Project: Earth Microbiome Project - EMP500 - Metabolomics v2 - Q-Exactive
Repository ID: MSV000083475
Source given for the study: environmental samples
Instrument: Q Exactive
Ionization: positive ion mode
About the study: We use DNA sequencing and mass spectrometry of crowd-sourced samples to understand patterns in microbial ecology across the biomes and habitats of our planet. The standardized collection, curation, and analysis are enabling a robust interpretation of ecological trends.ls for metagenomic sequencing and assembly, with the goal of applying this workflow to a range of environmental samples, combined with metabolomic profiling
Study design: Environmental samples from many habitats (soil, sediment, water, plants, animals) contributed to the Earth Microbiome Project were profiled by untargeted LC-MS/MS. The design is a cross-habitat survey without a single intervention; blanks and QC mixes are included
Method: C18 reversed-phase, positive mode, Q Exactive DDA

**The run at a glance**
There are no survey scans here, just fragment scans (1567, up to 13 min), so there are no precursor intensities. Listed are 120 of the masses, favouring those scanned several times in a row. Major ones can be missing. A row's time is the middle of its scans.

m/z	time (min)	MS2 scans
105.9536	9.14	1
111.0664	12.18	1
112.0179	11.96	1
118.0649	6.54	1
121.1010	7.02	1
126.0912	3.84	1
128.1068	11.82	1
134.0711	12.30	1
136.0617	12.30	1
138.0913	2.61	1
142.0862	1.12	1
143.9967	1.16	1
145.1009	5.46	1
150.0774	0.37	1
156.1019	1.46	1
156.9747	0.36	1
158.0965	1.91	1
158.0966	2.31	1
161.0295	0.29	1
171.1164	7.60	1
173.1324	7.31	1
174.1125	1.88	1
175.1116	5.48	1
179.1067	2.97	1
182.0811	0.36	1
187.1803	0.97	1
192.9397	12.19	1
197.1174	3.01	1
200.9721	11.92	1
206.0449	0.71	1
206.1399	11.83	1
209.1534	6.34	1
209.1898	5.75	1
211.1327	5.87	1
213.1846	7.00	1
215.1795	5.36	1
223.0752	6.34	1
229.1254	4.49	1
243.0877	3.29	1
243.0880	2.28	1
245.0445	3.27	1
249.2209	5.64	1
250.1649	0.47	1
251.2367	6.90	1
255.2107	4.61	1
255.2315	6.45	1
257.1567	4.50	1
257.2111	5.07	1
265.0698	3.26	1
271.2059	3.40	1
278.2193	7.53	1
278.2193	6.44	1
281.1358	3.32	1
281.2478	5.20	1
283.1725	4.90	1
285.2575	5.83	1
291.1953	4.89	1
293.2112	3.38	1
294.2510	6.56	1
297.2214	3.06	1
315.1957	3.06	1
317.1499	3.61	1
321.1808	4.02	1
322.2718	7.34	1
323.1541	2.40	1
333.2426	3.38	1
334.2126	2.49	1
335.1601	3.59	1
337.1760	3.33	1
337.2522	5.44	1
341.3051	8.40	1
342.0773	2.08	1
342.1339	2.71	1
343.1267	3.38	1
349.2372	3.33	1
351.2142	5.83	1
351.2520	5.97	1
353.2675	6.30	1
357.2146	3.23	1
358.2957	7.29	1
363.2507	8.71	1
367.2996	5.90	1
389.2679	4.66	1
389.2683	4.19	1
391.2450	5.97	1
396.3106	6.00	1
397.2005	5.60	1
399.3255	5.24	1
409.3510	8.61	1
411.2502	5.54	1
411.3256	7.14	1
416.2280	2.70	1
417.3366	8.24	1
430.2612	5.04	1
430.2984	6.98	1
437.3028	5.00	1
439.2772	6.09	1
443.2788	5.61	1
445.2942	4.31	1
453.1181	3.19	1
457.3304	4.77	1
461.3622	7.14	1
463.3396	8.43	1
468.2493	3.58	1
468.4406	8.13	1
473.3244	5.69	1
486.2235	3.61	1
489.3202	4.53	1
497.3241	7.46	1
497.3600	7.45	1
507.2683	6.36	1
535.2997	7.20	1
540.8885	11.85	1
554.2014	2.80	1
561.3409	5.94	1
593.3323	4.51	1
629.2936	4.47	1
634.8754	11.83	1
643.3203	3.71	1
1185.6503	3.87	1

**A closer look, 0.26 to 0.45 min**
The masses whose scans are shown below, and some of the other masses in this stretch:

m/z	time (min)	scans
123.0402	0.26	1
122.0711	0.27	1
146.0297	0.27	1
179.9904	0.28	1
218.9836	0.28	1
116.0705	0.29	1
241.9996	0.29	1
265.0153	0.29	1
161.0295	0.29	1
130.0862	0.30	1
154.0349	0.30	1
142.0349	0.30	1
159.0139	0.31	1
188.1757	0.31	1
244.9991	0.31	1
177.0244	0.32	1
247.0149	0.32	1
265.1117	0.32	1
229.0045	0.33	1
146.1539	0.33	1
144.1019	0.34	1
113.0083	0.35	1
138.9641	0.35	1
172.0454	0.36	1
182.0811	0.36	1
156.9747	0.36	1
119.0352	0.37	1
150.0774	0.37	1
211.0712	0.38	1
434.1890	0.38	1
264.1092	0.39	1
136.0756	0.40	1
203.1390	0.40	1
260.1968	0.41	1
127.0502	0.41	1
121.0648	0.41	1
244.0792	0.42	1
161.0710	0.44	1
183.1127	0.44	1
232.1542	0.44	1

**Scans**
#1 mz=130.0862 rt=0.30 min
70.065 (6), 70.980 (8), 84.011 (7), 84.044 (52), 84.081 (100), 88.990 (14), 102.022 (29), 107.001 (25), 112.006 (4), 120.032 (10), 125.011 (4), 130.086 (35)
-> Fragment formulas: 84.081 C5H10N+, 84.044 C4H6NO+, 70.065 C4H8N+. Likely formula C6H11NO2 ([M+H]+, ion C6H12NO2+). Confidence 0.97. Class: Carboxylic acids and derivatives.
Ranked candidates for C6H11NO2 [M+H]+: Pipecolic acid, O=C(O)C1CCCCN1 (0.12); cycloleucine, NC1(C(=O)O)CCCC1 (0.05); 2-iminohexanoic acid, CCCCC(=N)C(=O)O (0.03); other (0.80)

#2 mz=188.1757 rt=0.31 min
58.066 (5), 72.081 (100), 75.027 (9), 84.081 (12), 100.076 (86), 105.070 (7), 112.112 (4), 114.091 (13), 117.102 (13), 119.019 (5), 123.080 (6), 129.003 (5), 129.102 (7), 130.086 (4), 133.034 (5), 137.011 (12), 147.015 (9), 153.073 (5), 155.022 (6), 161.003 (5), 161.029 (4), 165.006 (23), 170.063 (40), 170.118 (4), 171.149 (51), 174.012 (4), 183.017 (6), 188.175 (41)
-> Precursor loses NH3 to 171.149. [M+H]+ of C9H21N3O, probably N1-Acetylspermidine, CC(=O)NCCCNCCCCN. Confidence 0.76.
Ranked candidates for C9H21N3O [M+H]+: N1-Acetylspermidine, CC(=O)NCCCNCCCCN (0.76); other (0.24)

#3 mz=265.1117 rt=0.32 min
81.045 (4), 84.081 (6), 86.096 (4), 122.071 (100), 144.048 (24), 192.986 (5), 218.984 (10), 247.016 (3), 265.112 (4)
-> Assigned ions: 144.048 C6H10NOS+, 122.071 C6H8N3+, 86.096 C5H12N+, 84.081 C5H10N+. The ion is C12H17N4OS+. Confidence 1.00. Class: Diazines.

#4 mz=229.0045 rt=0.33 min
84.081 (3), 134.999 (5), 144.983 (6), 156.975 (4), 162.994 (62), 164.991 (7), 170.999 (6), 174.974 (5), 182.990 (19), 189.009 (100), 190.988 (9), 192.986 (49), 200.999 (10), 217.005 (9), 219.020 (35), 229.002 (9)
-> Probably not a sample metabolite as such: calcium adduct ion, CaC10H7NO3+. Confidence 0.79.

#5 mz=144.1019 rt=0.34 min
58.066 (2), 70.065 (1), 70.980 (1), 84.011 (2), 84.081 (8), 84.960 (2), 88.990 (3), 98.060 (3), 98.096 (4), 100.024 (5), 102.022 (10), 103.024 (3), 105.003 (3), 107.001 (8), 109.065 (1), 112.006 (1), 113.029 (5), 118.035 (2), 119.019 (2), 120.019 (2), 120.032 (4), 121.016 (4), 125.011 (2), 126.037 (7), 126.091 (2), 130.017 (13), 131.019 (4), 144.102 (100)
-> Precursor loses H2O to 126.091, CH2O2 to 98.096, C2H6O to 98.060, C2H4O2 to 84.081. The ion is C7H14NO2+.

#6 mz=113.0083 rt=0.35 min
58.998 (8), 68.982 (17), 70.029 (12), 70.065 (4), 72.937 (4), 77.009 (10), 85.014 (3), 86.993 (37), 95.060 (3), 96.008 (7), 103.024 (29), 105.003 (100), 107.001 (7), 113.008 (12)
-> Probably not a sample metabolite as such: magnesium adduct ion, MgC3H5O3+. Confidence 0.60.

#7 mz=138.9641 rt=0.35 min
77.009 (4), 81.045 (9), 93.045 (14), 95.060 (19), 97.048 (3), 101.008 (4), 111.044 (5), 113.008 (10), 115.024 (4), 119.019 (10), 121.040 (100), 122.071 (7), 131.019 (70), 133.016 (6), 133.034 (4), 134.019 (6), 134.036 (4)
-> Likely inorganic or metal-containing ion. A better scan would help confirm this. Confidence 0.76.

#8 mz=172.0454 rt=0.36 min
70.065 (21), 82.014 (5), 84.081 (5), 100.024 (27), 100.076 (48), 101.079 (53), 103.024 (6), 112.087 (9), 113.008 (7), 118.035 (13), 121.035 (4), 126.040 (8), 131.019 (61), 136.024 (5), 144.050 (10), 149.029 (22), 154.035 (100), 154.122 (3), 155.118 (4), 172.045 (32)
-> Probably not a sample metabolite as such: magnesium adduct ion, MgC5H10NO4+. Confidence 0.68.

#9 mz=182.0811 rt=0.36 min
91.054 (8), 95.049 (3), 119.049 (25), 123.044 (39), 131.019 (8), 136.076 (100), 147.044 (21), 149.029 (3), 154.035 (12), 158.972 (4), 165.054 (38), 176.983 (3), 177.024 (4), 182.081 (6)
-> Assigned product ions: 165.054 C9H9O3+, 136.076 C8H10NO+, 123.044 C7H7O2+, 119.049 C8H7O+. Tyrosine, C9H11NO3, [M+H]+, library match (level 2). SMILES NC(Cc1ccc(O)cc1)C(=O)O. Belongs to Carboxylic acids and derivatives.

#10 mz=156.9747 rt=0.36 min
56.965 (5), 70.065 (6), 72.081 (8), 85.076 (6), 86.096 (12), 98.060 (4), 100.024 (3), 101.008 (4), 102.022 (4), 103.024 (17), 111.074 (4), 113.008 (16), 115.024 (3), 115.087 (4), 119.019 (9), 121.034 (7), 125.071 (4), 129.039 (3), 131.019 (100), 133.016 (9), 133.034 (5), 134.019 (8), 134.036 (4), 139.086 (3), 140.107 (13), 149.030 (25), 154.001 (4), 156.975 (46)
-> No confident match or formula.

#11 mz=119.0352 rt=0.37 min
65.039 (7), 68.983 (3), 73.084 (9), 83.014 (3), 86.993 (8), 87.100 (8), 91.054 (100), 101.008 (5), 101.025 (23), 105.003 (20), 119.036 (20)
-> The ion is C5H3N4+. This ion alone may not settle the call.

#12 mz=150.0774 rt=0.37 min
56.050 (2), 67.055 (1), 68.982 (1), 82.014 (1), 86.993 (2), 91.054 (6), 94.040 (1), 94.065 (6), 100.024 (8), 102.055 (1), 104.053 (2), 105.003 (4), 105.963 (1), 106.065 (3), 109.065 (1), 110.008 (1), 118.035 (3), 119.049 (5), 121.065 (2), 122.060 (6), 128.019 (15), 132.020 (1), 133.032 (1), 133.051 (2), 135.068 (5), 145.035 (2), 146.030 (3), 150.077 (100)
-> Precursor loses NH3 to 133.051. Best ion formula, uncertain: C6H8N5+.

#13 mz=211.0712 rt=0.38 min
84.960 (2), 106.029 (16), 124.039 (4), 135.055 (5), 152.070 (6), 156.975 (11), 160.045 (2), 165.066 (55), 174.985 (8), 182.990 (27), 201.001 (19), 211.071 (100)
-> Precursor loses CH2O2 to 165.066. Likely formula C9H10N2O4 ([M+H]+, ion C9H11N2O4+). The call may need more than this one scan. Confidence 0.70.
Ranked candidates for C9H10N2O4 [M+H]+: 2-hydroxy-3-(pyridine-3-carbonylamino)propanoic acid, O=C(NCC(O)C(=O)O)c1cccnc1 (0.47); other (0.53)

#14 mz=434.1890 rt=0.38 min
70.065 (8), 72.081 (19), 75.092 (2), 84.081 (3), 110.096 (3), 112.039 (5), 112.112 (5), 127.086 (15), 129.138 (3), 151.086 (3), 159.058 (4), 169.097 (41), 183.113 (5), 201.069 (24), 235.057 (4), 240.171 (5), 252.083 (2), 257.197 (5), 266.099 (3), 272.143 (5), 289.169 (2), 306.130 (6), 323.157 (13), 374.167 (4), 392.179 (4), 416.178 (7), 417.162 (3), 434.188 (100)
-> Precursor loses H2O to 416.178, C2H2O to 392.179. Fragments: 169.097 C8H13N2O2+, 127.086 C6H11N2O+, 72.081 C4H10N+. Likely formula C17H31N5O4S2 ([M+H]+, ion C17H32N5O4S2+). Confidence 0.87.

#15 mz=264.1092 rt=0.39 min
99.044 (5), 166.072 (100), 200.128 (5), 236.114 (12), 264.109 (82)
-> Likely formula C11H13N5O3 ([M+H]+, ion C11H14N5O3+). Confidence 0.87.

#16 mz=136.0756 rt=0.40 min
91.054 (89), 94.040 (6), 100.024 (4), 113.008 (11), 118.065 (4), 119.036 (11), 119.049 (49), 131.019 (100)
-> Precursor loses NH3 to 119.049, CH3NO to 91.054. The ion is C8H10NO+. May be an in-source fragment. Confidence 0.95.

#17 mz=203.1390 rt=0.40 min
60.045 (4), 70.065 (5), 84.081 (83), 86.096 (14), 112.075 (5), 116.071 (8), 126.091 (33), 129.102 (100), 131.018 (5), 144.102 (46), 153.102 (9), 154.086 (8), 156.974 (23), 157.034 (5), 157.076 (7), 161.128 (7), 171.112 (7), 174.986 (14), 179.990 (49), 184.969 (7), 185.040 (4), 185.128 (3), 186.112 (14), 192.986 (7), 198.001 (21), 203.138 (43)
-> Precursor loses NH3 to 186.112. Likely formula C9H18N2O3 ([M+H]+, ion C9H19N2O3+). Confidence 0.85. Class: Carboxylic acids and derivatives.
Ranked candidates for C9H18N2O3 [M+H]+: N(alpha)-acetyl-lysine methyl ester, COC(=O)C(CCCCN)NC(C)=O (0.47); other (0.53)

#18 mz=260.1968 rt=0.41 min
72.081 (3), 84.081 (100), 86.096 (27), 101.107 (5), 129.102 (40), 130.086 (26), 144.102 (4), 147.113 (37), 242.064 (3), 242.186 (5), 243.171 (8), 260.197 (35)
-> [M+H]+ of H-Lys-Leu-OH (C12H25N3O3); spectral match. C(CCCN)C(N)C(=O)NC(CC(C)C)C(=O)O Ambiguous: isoleucyl-lysine (CCC(C)C(N)C(=O)NC(CCCCN)C(=O)O) fits too. (Organic acids and derivatives > Carboxylic acids and derivatives)

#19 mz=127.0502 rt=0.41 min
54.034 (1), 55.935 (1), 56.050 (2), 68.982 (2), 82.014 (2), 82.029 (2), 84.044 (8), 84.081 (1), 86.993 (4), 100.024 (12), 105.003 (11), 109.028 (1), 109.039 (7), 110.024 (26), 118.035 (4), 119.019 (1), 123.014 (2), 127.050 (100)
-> Precursor loses NH3 to 110.024, H2O to 109.039, HNCO to 84.044. [M+H]+ of C5H6N2O2, probably Thymine, Cc1cnc(O)nc1O. Confidence 0.84.
Ranked candidates for C5H6N2O2 [M+H]+: Thymine, Cc1cnc(O)nc1O (0.84); other (0.16)

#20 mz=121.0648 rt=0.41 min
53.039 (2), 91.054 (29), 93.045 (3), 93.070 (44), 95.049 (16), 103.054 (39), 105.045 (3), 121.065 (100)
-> The ion is C8H9O+. Confidence 1.00.

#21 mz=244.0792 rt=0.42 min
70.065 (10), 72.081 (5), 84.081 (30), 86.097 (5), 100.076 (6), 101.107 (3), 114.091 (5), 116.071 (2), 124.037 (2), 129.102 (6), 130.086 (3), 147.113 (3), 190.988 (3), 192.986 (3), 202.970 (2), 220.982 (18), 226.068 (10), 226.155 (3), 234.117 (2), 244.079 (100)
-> Likely formula C8H15NO6 ([M+Na]+, ion C8H15NNaO6+). Confidence 0.90.
Ranked candidates for C8H15NO6 [M+Na]+: CN(C=O)C1C(O)OC(CO)C(O)C1O (0.21); N-acetylglucosamine, CC(=O)NC1C(O)OC(CO)C(O)C1O (0.17); other (0.62)

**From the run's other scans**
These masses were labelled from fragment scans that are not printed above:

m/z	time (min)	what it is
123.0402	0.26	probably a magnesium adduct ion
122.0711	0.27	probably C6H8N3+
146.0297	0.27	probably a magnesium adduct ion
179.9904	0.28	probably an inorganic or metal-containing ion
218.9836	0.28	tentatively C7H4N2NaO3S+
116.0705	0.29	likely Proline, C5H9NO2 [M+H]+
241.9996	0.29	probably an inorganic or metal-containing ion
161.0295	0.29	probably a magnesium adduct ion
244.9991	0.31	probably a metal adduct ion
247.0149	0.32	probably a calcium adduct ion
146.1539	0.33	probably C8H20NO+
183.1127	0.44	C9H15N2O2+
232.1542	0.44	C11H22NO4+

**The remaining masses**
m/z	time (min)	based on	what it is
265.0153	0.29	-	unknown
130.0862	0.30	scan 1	probably C6H11NO2 [M+H]+
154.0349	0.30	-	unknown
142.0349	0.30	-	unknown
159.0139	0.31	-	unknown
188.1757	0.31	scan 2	likely N1-Acetylspermidine, C9H21N3O [M+H]+
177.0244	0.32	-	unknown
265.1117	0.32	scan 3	C12H17N4OS+
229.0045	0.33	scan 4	probably a calcium adduct ion
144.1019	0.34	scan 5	probably C7H14NO2+
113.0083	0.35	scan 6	probably a magnesium adduct ion
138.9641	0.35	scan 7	probably an inorganic or metal-containing ion
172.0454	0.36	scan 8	probably a magnesium adduct ion
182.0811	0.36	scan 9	putatively Tyrosine, C9H11NO3 [M+H]+
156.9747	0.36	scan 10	unknown
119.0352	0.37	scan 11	probably C5H3N4+
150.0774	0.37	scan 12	tentatively C6H8N5+
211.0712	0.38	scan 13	probably C9H10N2O4 [M+H]+
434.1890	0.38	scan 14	probably C17H31N5O4S2 [M+H]+
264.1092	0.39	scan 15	probably C11H13N5O3 [M+H]+
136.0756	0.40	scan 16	probably C8H10NO+
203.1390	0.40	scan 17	probably C9H18N2O3 [M+H]+
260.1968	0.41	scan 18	putatively H-Lys-Leu-OH or an isomer, C12H25N3O3 [M+H]+
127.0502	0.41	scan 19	likely Thymine, C5H6N2O2 [M+H]+
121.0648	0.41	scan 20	C8H9O+
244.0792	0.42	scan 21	probably C8H15NO6 [M+Na]+
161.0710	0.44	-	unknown